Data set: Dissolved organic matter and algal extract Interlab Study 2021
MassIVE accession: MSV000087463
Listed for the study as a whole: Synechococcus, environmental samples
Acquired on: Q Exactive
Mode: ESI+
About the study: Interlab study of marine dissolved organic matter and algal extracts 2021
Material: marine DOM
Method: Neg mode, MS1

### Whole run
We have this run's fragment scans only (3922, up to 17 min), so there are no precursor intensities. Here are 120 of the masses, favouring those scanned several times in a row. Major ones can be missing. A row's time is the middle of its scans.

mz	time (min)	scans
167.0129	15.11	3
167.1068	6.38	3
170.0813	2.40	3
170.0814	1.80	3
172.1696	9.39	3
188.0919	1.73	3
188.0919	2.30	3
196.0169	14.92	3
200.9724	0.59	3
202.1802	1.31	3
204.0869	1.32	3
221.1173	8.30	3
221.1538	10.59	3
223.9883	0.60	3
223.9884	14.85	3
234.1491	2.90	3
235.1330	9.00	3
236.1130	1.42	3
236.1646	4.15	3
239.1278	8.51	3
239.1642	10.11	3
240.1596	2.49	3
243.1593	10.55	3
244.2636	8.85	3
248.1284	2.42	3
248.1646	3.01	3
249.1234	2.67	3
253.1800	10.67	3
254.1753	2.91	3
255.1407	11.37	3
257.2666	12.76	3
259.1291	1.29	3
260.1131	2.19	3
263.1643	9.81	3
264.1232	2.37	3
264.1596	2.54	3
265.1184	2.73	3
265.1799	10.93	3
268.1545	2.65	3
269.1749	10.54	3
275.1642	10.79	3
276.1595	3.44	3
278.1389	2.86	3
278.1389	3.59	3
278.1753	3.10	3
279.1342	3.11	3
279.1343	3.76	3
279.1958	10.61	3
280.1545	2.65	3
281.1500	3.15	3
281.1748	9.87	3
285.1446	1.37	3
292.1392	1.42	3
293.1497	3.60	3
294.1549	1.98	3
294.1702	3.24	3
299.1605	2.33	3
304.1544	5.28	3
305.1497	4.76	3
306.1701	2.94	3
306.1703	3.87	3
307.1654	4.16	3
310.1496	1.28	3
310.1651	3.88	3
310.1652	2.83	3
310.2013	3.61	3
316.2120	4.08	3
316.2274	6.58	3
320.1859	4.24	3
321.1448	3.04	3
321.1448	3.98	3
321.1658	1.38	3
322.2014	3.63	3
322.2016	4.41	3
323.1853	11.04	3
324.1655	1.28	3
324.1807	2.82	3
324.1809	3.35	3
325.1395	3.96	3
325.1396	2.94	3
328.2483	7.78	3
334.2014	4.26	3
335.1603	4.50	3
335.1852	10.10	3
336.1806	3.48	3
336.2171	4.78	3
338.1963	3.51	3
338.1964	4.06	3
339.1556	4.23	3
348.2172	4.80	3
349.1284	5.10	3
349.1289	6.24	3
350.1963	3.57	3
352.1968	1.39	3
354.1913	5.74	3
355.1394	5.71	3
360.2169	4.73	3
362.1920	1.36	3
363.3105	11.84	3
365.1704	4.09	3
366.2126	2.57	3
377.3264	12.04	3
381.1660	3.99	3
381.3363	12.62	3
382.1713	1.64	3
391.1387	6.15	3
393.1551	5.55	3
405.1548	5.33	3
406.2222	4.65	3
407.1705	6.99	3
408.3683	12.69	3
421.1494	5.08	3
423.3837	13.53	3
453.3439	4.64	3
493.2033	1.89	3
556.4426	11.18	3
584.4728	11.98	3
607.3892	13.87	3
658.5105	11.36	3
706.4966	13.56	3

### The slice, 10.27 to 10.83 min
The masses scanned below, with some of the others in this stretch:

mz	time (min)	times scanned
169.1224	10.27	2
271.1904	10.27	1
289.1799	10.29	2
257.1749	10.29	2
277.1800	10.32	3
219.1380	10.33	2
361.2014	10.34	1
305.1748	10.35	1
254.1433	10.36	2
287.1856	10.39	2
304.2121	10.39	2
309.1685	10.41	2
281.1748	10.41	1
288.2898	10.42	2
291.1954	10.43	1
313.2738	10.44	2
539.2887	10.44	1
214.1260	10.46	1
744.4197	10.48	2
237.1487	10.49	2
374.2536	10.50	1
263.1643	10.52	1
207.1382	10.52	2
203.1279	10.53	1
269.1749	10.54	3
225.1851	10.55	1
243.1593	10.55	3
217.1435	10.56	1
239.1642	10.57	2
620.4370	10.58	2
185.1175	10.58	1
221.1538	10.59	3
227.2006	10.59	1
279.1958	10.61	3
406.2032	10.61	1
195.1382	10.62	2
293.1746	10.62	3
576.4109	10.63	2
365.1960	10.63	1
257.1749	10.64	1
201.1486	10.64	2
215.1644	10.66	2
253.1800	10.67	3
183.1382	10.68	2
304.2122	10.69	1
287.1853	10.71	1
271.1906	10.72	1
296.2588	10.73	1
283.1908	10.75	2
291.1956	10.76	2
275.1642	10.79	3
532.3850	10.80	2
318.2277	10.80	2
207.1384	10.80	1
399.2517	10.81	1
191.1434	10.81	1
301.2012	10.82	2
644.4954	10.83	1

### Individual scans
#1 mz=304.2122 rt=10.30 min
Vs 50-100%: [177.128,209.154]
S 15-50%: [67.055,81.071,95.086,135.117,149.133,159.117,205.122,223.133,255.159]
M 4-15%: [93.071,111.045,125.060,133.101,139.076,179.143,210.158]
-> Ion C15H30NO5+, likely [M+NH4]+ of C15H26O5; structure open.
Peaks:
  209.154: C13H21O2+
  205.122: C13H17O2+
  179.143: C12H19O+
  177.128: C12H17O+
  159.117: C12H15+
  149.133: C11H17+
  139.076: C8H11O2+
  135.117: C10H15+
  125.060: C7H9O2+
  111.045: C6H7O2+
  95.086: C7H11+
  93.071: C7H9+
  81.071: C6H9+
  67.055: C5H7+

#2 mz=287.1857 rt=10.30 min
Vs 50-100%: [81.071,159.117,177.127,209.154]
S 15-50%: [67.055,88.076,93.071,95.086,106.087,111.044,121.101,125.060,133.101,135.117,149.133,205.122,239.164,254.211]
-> Appears at about the same time as scan 1, and the two masses fit one molecule, C15H26O5, as [M+NH4]+ there and [M+H]+ here. So this ion is probably C15H27O5+.
Peaks:
  239.164: C14H23O3+ (CH4O2 lost)
  209.154: C13H21O2+ (C2H6O3 lost)
  205.122: C13H17O2+
  177.127: C12H17O+
  159.117: C12H15+
  149.133: C11H17+
  135.117: C10H15+
  125.060: C7H9O2+
  111.044: C6H7O2+
  95.086: C7H11+
  93.071: C7H9+
  81.071: C6H9+
  67.055: C5H7+

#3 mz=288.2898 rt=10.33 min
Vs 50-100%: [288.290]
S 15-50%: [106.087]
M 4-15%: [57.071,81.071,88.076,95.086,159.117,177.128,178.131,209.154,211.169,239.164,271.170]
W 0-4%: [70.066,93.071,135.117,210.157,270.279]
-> Composition C17H38NO2+; not identified further.
Peaks:
  288.290: C17H38NO2+ precursor
  135.117: C10H15+
  106.087: C4H12NO2+
  95.086: C7H11+
  93.071: C7H9+
  88.076: C4H10NO+
  81.071: C6H9+
  70.066: C4H8N+
  57.071: C4H9+

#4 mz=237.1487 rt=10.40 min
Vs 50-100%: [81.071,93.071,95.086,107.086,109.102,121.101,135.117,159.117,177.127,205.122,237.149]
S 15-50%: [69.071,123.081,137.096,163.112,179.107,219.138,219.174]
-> Level 3: related to the [M+H]+ ion of Eremofortin B, C=C(C)C1CC2(C)C(=CC1=O)C1OC1C(O)C2C, with -C (-12.0000 Da). (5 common, 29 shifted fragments) Likely C14H20O3, observed as [M+H]+. The formula is firmer than the structure.
Peaks:
  237.149: C14H21O3+ precursor
  179.107: C11H15O2+ (C3H6O lost)
  177.127: C12H17O+ (C2H4O2 lost)
  163.112: C11H15O+ (C3H6O2 lost)
  159.117: C12H15+ (C2H6O3 lost)
  137.096: C9H13O+
  135.117: C10H15+
  109.102: C8H13+
  107.086: C8H11+
  95.086: C7H11+
  93.071: C7H9+
  81.071: C6H9+
  69.071: C5H9+

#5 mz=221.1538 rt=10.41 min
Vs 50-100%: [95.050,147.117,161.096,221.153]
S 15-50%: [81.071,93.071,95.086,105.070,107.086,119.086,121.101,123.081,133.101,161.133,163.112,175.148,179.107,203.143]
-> Composition C14H21O2+; not identified further.
Peaks:
  221.153: C14H21O2+ precursor
  203.143: C14H19O+ (H2O lost)
  179.107: C11H15O2+ (C3H6 lost)
  175.148: C13H19+ (CH2O2 lost)
  163.112: C11H15O+ (C3H6O lost)
  161.133: C12H17+ (C2H4O2 lost)
  161.096: C11H13O+ (C3H8O lost)
  147.117: C11H15+ (C3H6O2 lost)
  119.086: C9H11+
  107.086: C8H11+
  105.070: C8H9+
  95.086: C7H11+
  95.050: C6H7O+
  93.071: C7H9+
  81.071: C6H9+

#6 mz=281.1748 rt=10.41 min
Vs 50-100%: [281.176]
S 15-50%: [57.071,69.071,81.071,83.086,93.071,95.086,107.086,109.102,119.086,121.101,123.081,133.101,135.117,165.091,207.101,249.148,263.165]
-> Composition C16H25O4+; not identified further.
Peaks:
  281.176: C16H25O4+ precursor
  263.165: C16H23O3+ (H2O lost)
  249.148: C15H21O3+ (CH4O lost)
  165.091: C10H13O2+
  135.117: C10H15+
  119.086: C9H11+
  109.102: C8H13+
  107.086: C8H11+
  95.086: C7H11+
  93.071: C7H9+
  83.086: C6H11+
  81.071: C6H9+
  69.071: C5H9+
  57.071: C4H9+

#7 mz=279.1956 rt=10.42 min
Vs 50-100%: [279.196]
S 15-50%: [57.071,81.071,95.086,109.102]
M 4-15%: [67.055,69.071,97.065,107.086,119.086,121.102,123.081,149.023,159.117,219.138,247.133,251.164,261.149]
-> Composition C17H27O3+; not identified further. This scan alone may not settle the call.
Peaks:
  279.196: C17H27O3+ precursor
  251.164: C15H23O3+ (C2H4 lost)
  219.138: C14H19O2+ (C3H8O lost)
  159.117: C12H15+
  119.086: C9H11+
  109.102: C8H13+
  107.086: C8H11+
  97.065: C6H9O+
  95.086: C7H11+
  81.071: C6H9+
  69.071: C5H9+
  67.055: C5H7+
  57.071: C4H9+

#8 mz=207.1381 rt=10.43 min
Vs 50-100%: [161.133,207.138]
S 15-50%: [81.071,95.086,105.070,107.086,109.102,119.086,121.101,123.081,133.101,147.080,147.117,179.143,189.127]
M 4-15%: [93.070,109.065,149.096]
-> Composition C13H19O2+; not identified further.
Peaks:
  207.138: C13H19O2+ precursor
  189.127: C13H17O+ (H2O lost)
  179.143: C12H19O+ (CO lost)
  161.133: C12H17+ (CH2O2 lost)
  149.096: C10H13O+ (C3H6O lost)
  147.117: C11H15+ (C2H4O2 lost)
  147.080: C10H11O+ (C3H8O lost)
  119.086: C9H11+ (C4H8O2 lost)
  109.102: C8H13+ (C5H6O2 lost)
  109.065: C7H9O+ (C6H10O lost)
  107.086: C8H11+
  105.070: C8H9+
  95.086: C7H11+
  93.070: C7H9+
  81.071: C6H9+

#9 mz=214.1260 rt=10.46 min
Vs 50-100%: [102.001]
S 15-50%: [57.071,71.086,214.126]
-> C11H19NOS, seen as [M+H]+; assigned to Octhilinone, CCCCCCCCn1sccc1=O.
Peaks:
  214.126: C11H20NOS+ precursor
  102.001: C3H4NOS+
  71.086: C5H11+ (piece *CCCCC)
  57.071: C4H9+ (piece *CCCC)
Ranked candidates for C11H19NOS [M+H]+:
  0.97 Octhilinone, CCCCCCCCn1sccc1=O
  0.03 not listed

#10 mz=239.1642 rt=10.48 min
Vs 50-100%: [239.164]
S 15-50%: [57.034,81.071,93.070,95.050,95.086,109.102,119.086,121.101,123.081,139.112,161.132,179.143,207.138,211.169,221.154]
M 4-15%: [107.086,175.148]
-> Composition C14H23O3+; not identified further.
Peaks:
  239.164: C14H23O3+ precursor
  221.154: C14H21O2+ (H2O lost)
  211.169: C13H23O2+ (CO lost)
  207.138: C13H19O2+ (CH4O lost)
  179.143: C12H19O+ (C2H4O2 lost)
  175.148: C13H19+ (CH2O2 + H2O lost)
  161.132: C12H17+ (C2H6O3 lost)
  139.112: C9H15O+
  119.086: C9H11+
  109.102: C8H13+
  107.086: C8H11+
  95.086: C7H11+
  95.050: C6H7O+
  93.070: C7H9+
  81.071: C6H9+
  57.034: C3H5O+

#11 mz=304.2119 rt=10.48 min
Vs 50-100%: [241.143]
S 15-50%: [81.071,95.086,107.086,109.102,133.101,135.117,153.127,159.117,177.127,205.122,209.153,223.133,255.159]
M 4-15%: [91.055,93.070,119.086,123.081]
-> Ion C15H30NO5+, likely [M+NH4]+ of C15H26O5; structure open.
Peaks:
  223.133: C13H19O3+
  209.153: C13H21O2+
  205.122: C13H17O2+
  177.127: C12H17O+
  159.117: C12H15+
  153.127: C10H17O+
  135.117: C10H15+
  119.086: C9H11+
  109.102: C8H13+
  107.086: C8H11+
  95.086: C7H11+
  93.070: C7H9+
  91.055: C7H7+
  81.071: C6H9+

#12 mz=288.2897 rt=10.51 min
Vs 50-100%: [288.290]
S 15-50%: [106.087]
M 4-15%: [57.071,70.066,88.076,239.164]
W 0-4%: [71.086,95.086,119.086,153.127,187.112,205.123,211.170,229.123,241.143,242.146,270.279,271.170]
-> Composition C17H38NO2+; not identified further.
Peaks:
  288.290: C17H38NO2+ precursor
  153.127: C10H17O+
  106.087: C4H12NO2+
  95.086: C7H11+
  88.076: C4H10NO+
  71.086: C5H11+
  70.066: C4H8N+
  57.071: C4H9+
Ranked candidates for C17H34O2 [M+NH4]+:
  0.24 Methyl hexadecanoate, CCCCCCCCCCCCCCCC(=O)OC
  0.12 FA 17:0, CCCCCCCCCCCCCCCCC(=O)O
  0.64 not listed

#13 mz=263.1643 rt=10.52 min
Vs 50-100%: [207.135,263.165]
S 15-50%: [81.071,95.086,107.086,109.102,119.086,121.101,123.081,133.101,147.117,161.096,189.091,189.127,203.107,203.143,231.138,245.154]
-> Composition C16H23O3+; not identified further.
Peaks:
  263.165: C16H23O3+ precursor
  245.154: C16H21O2+ (H2O lost)
  203.143: C14H19O+ (C2H4O2 lost)
  203.107: C13H15O2+ (C3H8O lost)
  189.127: C13H17O+ (C3H6O2 lost)
  189.091: C12H13O2+ (C4H10O lost)
  161.096: C11H13O+
  147.117: C11H15+
  119.086: C9H11+
  109.102: C8H13+
  107.086: C8H11+
  95.086: C7H11+
  81.071: C6H9+

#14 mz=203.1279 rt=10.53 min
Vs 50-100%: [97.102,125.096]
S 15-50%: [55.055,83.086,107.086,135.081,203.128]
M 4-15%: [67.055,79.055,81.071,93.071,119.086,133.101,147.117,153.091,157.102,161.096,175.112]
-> Composition C10H19O4+; not identified further.
Peaks:
  203.128: C10H19O4+ precursor
  153.091: C9H13O2+
  135.081: C9H11O+
  125.096: C8H13O+ (C2H6O3 lost)
  119.086: C9H11+
  107.086: C8H11+
  97.102: C7H13+
  93.071: C7H9+
  83.086: C6H11+
  81.071: C6H9+
  79.055: C6H7+
  67.055: C5H7+
  55.055: C4H7+

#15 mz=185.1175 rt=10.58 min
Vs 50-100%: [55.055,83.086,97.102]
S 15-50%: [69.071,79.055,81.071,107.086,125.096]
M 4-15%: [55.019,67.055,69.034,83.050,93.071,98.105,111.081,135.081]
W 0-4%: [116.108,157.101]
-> Composition C10H17O3+; not identified further.
Peaks:
  135.081: C9H11O+
  125.096: C8H13O+ (C2H4O2 lost)
  111.081: C7H11O+ (C3H6O2 lost)
  107.086: C8H11+ (C2H6O3 lost)
  97.102: C7H13+ (C3H4O3 lost)
  93.071: C7H9+ (C3H8O3 lost)
  83.086: C6H11+
  83.050: C5H7O+
  81.071: C6H9+
  79.055: C6H7+
  69.071: C5H9+
  69.034: C4H5O+
  67.055: C5H7+
  55.055: C4H7+
  55.019: C3H3O+

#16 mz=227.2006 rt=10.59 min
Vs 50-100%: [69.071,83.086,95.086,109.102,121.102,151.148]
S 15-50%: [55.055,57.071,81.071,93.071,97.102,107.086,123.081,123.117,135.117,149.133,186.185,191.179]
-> Ion C14H27O2+, likely [M+H]+ of C14H26O2; structure open.
Peaks:
  191.179: C14H23+ (2 H2O lost)
  151.148: C11H19+ (C3H8O2 lost)
  149.133: C11H17+
  123.117: C9H15+
  109.102: C8H13+
  107.086: C8H11+
  97.102: C7H13+
  95.086: C7H11+
  93.071: C7H9+
  83.086: C6H11+
  81.071: C6H9+
  69.071: C5H9+
  57.071: C4H9+
  55.055: C4H7+

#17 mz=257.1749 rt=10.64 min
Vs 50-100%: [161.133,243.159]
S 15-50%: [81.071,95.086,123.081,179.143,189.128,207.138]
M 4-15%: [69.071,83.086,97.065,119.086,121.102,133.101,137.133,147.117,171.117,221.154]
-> Composition C14H25O4+; not identified further.
Peaks:
  243.159: C13H23O4+ (CH2 lost)
  221.154: C14H21O2+ (2 H2O lost)
  207.138: C13H19O2+
  189.128: C13H17O+
  179.143: C12H19O+ (C2H6O3 lost)
  171.117: C13H15+
  161.133: C12H17+
  147.117: C11H15+
  137.133: C10H17+
  119.086: C9H11+
  97.065: C6H9O+
  95.086: C7H11+
  83.086: C6H11+
  81.071: C6H9+
  69.071: C5H9+

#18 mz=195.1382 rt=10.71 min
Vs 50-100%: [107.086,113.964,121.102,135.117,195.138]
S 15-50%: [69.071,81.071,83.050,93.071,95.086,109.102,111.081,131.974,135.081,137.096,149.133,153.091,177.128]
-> Composition C12H19O2+; not identified further. Possibly formed in the source.
Peaks:
  195.138: C12H19O2+ precursor
  177.128: C12H17O+ (H2O lost)
  153.091: C9H13O2+ (C3H6 lost)
  149.133: C11H17+ (CH2O2 lost)
  137.096: C9H13O+ (C3H6O lost)
  135.117: C10H15+ (C2H4O2 lost)
  135.081: C9H11O+ (C3H8O lost)
  111.081: C7H11O+ (C5H8O lost)
  109.102: C8H13+ (C4H6O2 lost)
  107.086: C8H11+ (C4H8O2 lost)
  95.086: C7H11+
  93.071: C7H9+
  83.050: C5H7O+
  81.071: C6H9+
  69.071: C5H9+

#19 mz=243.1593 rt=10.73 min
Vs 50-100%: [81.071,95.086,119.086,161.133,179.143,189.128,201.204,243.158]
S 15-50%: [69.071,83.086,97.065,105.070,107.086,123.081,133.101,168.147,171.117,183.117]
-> Ion C13H23O4+, likely [M+H]+ of C13H22O4; structure open.
Peaks:
  243.158: C13H23O4+ precursor
  189.128: C13H17O+ (3 H2O lost)
  179.143: C12H19O+ (CH2O2 + H2O lost)
  171.117: C13H15+
  161.133: C12H17+
  119.086: C9H11+
  107.086: C8H11+
  105.070: C8H9+
  97.065: C6H9O+
  95.086: C7H11+
  83.086: C6H11+
  81.071: C6H9+
  69.071: C5H9+

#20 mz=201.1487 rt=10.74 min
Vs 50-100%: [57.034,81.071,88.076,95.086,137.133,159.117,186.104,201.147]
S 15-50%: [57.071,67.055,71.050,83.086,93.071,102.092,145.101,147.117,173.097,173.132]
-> Ion C11H21O3+, likely [M+H]+ of C11H20O3; structure open.
Peaks:
  201.147: C11H21O3+ precursor
  147.117: C11H15+ (3 H2O lost)
  137.133: C10H17+ (CH2O2 + H2O lost)
  95.086: C7H11+
  93.071: C7H9+
  83.086: C6H11+
  81.071: C6H9+
  71.050: C4H7O+
  67.055: C5H7+
  57.071: C4H9+
  57.034: C3H5O+

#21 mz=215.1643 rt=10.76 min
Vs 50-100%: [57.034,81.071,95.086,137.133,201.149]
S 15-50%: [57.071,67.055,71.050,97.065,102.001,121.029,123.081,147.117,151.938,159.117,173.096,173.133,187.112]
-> Ion C12H23O3+, likely [M+H]+ of C12H22O3; structure open.
Peaks:
  201.149: C11H21O3+ (CH2 lost)
  147.117: C11H15+
  137.133: C10H17+ (C2H6O3 lost)
  97.065: C6H9O+
  95.086: C7H11+
  81.071: C6H9+
  71.050: C4H7O+
  67.055: C5H7+
  57.071: C4H9+
  57.034: C3H5O+

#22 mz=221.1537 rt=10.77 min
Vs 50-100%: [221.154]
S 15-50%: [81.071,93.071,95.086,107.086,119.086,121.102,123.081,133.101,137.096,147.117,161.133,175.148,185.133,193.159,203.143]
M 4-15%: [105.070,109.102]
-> Composition C14H21O2+; not identified further.
Peaks:
  221.154: C14H21O2+ precursor
  203.143: C14H19O+ (H2O lost)
  193.159: C13H21O+ (CO lost)
  185.133: C14H17+ (2 H2O lost)
  175.148: C13H19+ (CH2O2 lost)
  161.133: C12H17+ (C2H4O2 lost)
  147.117: C11H15+ (C3H6O2 lost)
  137.096: C9H13O+ (C5H8O lost)
  119.086: C9H11+
  109.102: C8H13+
  107.086: C8H11+
  105.070: C8H9+
  95.086: C7H11+
  93.071: C7H9+
  81.071: C6H9+

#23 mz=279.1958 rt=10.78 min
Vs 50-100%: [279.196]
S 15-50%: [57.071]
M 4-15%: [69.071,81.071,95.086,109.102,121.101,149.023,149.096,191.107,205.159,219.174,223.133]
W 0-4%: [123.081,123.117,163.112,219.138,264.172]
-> Composition C17H27O3+; not identified further.
Peaks:
  279.196: C17H27O3+ precursor
  264.172: C16H24O3+•
  223.133: C13H19O3+ (C4H8 lost)
  219.138: C14H19O2+ (C3H8O lost)
  205.159: C14H21O+ (C3H6O2 lost)
  191.107: C12H15O2+ (C5H12O lost)
  163.112: C11H15O+
  149.096: C10H13O+
  123.117: C9H15+
  109.102: C8H13+
  95.086: C7H11+
  81.071: C6H9+
  69.071: C5H9+
  57.071: C4H9+

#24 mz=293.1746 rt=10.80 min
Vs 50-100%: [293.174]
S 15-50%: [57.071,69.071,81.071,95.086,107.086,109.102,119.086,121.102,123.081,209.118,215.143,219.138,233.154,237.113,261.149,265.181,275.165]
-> Composition C17H25O4+; not identified further.
Peaks:
  293.174: C17H25O4+ precursor
  275.165: C17H23O3+ (H2O lost)
  265.181: C16H25O3+ (CO lost)
  261.149: C16H21O3+ (CH4O lost)
  237.113: C13H17O4+ (C4H8 lost)
  233.154: C15H21O2+ (C2H4O2 lost)
  219.138: C14H19O2+ (C3H6O2 lost)
  215.143: C15H19O+ (C2H6O3 lost)
  209.118: C12H17O3+ (C5H8O lost)
  119.086: C9H11+
  109.102: C8H13+
  107.086: C8H11+
  95.086: C7H11+
  81.071: C6H9+
  69.071: C5H9+
  57.071: C4H9+

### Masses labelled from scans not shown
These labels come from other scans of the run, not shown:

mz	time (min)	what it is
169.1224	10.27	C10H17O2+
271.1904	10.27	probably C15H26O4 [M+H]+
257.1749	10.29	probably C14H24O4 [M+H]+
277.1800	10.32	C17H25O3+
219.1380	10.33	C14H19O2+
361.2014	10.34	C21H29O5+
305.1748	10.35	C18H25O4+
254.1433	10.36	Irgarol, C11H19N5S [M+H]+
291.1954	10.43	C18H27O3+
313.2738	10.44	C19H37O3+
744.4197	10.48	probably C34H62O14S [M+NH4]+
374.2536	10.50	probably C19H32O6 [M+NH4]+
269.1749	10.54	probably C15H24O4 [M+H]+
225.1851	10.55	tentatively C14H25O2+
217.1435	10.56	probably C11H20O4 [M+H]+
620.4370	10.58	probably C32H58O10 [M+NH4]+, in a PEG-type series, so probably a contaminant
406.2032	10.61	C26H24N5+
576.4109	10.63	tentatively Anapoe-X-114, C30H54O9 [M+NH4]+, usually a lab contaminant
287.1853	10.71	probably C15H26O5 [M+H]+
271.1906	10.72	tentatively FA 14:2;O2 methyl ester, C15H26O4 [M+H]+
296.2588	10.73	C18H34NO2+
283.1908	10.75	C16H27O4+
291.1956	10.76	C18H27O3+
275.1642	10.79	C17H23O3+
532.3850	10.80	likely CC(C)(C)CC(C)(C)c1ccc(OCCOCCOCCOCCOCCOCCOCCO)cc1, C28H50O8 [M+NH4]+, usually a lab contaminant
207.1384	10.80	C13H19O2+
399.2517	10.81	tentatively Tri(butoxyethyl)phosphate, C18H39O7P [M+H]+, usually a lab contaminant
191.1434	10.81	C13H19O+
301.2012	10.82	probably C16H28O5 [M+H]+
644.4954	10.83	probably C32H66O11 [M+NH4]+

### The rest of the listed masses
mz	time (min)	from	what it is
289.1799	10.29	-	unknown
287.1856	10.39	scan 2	probably C15H26O5 [M+H]+
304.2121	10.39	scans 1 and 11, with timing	probably [M+NH4]+ of the molecule that gives 287.1856 (C15H26O5)
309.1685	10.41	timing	probably [M+Na]+ of the molecule that gives 287.1856 (C15H26O5)
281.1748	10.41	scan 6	C16H25O4+
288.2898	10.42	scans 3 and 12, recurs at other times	C17H38NO2+ (perhaps background, or a peak's tail)
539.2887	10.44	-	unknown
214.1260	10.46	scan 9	Octhilinone, C11H19NOS [M+H]+, usually a lab contaminant
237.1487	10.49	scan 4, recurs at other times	probably C14H20O3 [M+H]+ (perhaps background, or a peak's tail)
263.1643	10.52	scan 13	C16H23O3+
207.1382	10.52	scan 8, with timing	probably [M+H-2H2O]+ of the molecule that gives 243.1593 (C13H22O4)
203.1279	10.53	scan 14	C10H19O4+
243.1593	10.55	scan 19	probably C13H22O4 [M+H]+
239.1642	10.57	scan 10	C14H23O3+
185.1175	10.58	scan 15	C10H17O3+
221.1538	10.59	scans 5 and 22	C14H21O2+
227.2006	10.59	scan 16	probably C14H26O2 [M+H]+
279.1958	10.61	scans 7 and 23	probably C17H27O3+
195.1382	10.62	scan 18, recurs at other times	C12H19O2+ (perhaps background, or a peak's tail)
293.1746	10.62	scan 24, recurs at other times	C17H25O4+ (perhaps background, or a peak's tail)
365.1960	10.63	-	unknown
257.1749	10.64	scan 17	C14H25O4+
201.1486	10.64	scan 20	probably C11H20O3 [M+H]+
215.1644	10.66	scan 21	probably C12H22O3 [M+H]+
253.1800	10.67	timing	probably [M+H-H2O]+ of the molecule that gives 271.1906 (tentatively FA 14:2;O2 methyl ester)
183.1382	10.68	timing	probably [M+H-H2O]+ of the molecule that gives 201.1486 (C11H20O3)
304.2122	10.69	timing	probably [M+NH4]+ of the molecule that gives 287.1853 (C15H26O5)
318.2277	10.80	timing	probably [M+NH4]+ of the molecule that gives 301.2012 (C16H28O5)

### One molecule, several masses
- At 10.39 min, 3 masses probably come from one molecule, C15H26O5: 287.1856 [M+H]+, 309.1685 [M+Na]+ and 304.2121 [M+NH4]+.
- At 10.55 min, 2 masses probably come from one molecule, C13H22O4: 243.1593 [M+H]+ and 207.1382 [M+H-2H2O]+.
- At 10.64 min, 2 masses probably come from one molecule, C11H20O3: 201.1486 [M+H]+ and 183.1382 [M+H-H2O]+.
- At 10.71 min, 2 masses probably come from one molecule, C15H26O5: 287.1853 [M+H]+ and 304.2122 [M+NH4]+.
- At 10.72 min, 2 masses probably come from one molecule, tentatively FA 14:2;O2 methyl ester (C15H26O4): 271.1906 [M+H]+ and 253.1800 [M+H-H2O]+.
- At 10.82 min, 2 masses probably come from one molecule, C16H28O5: 301.2012 [M+H]+ and 318.2277 [M+NH4]+.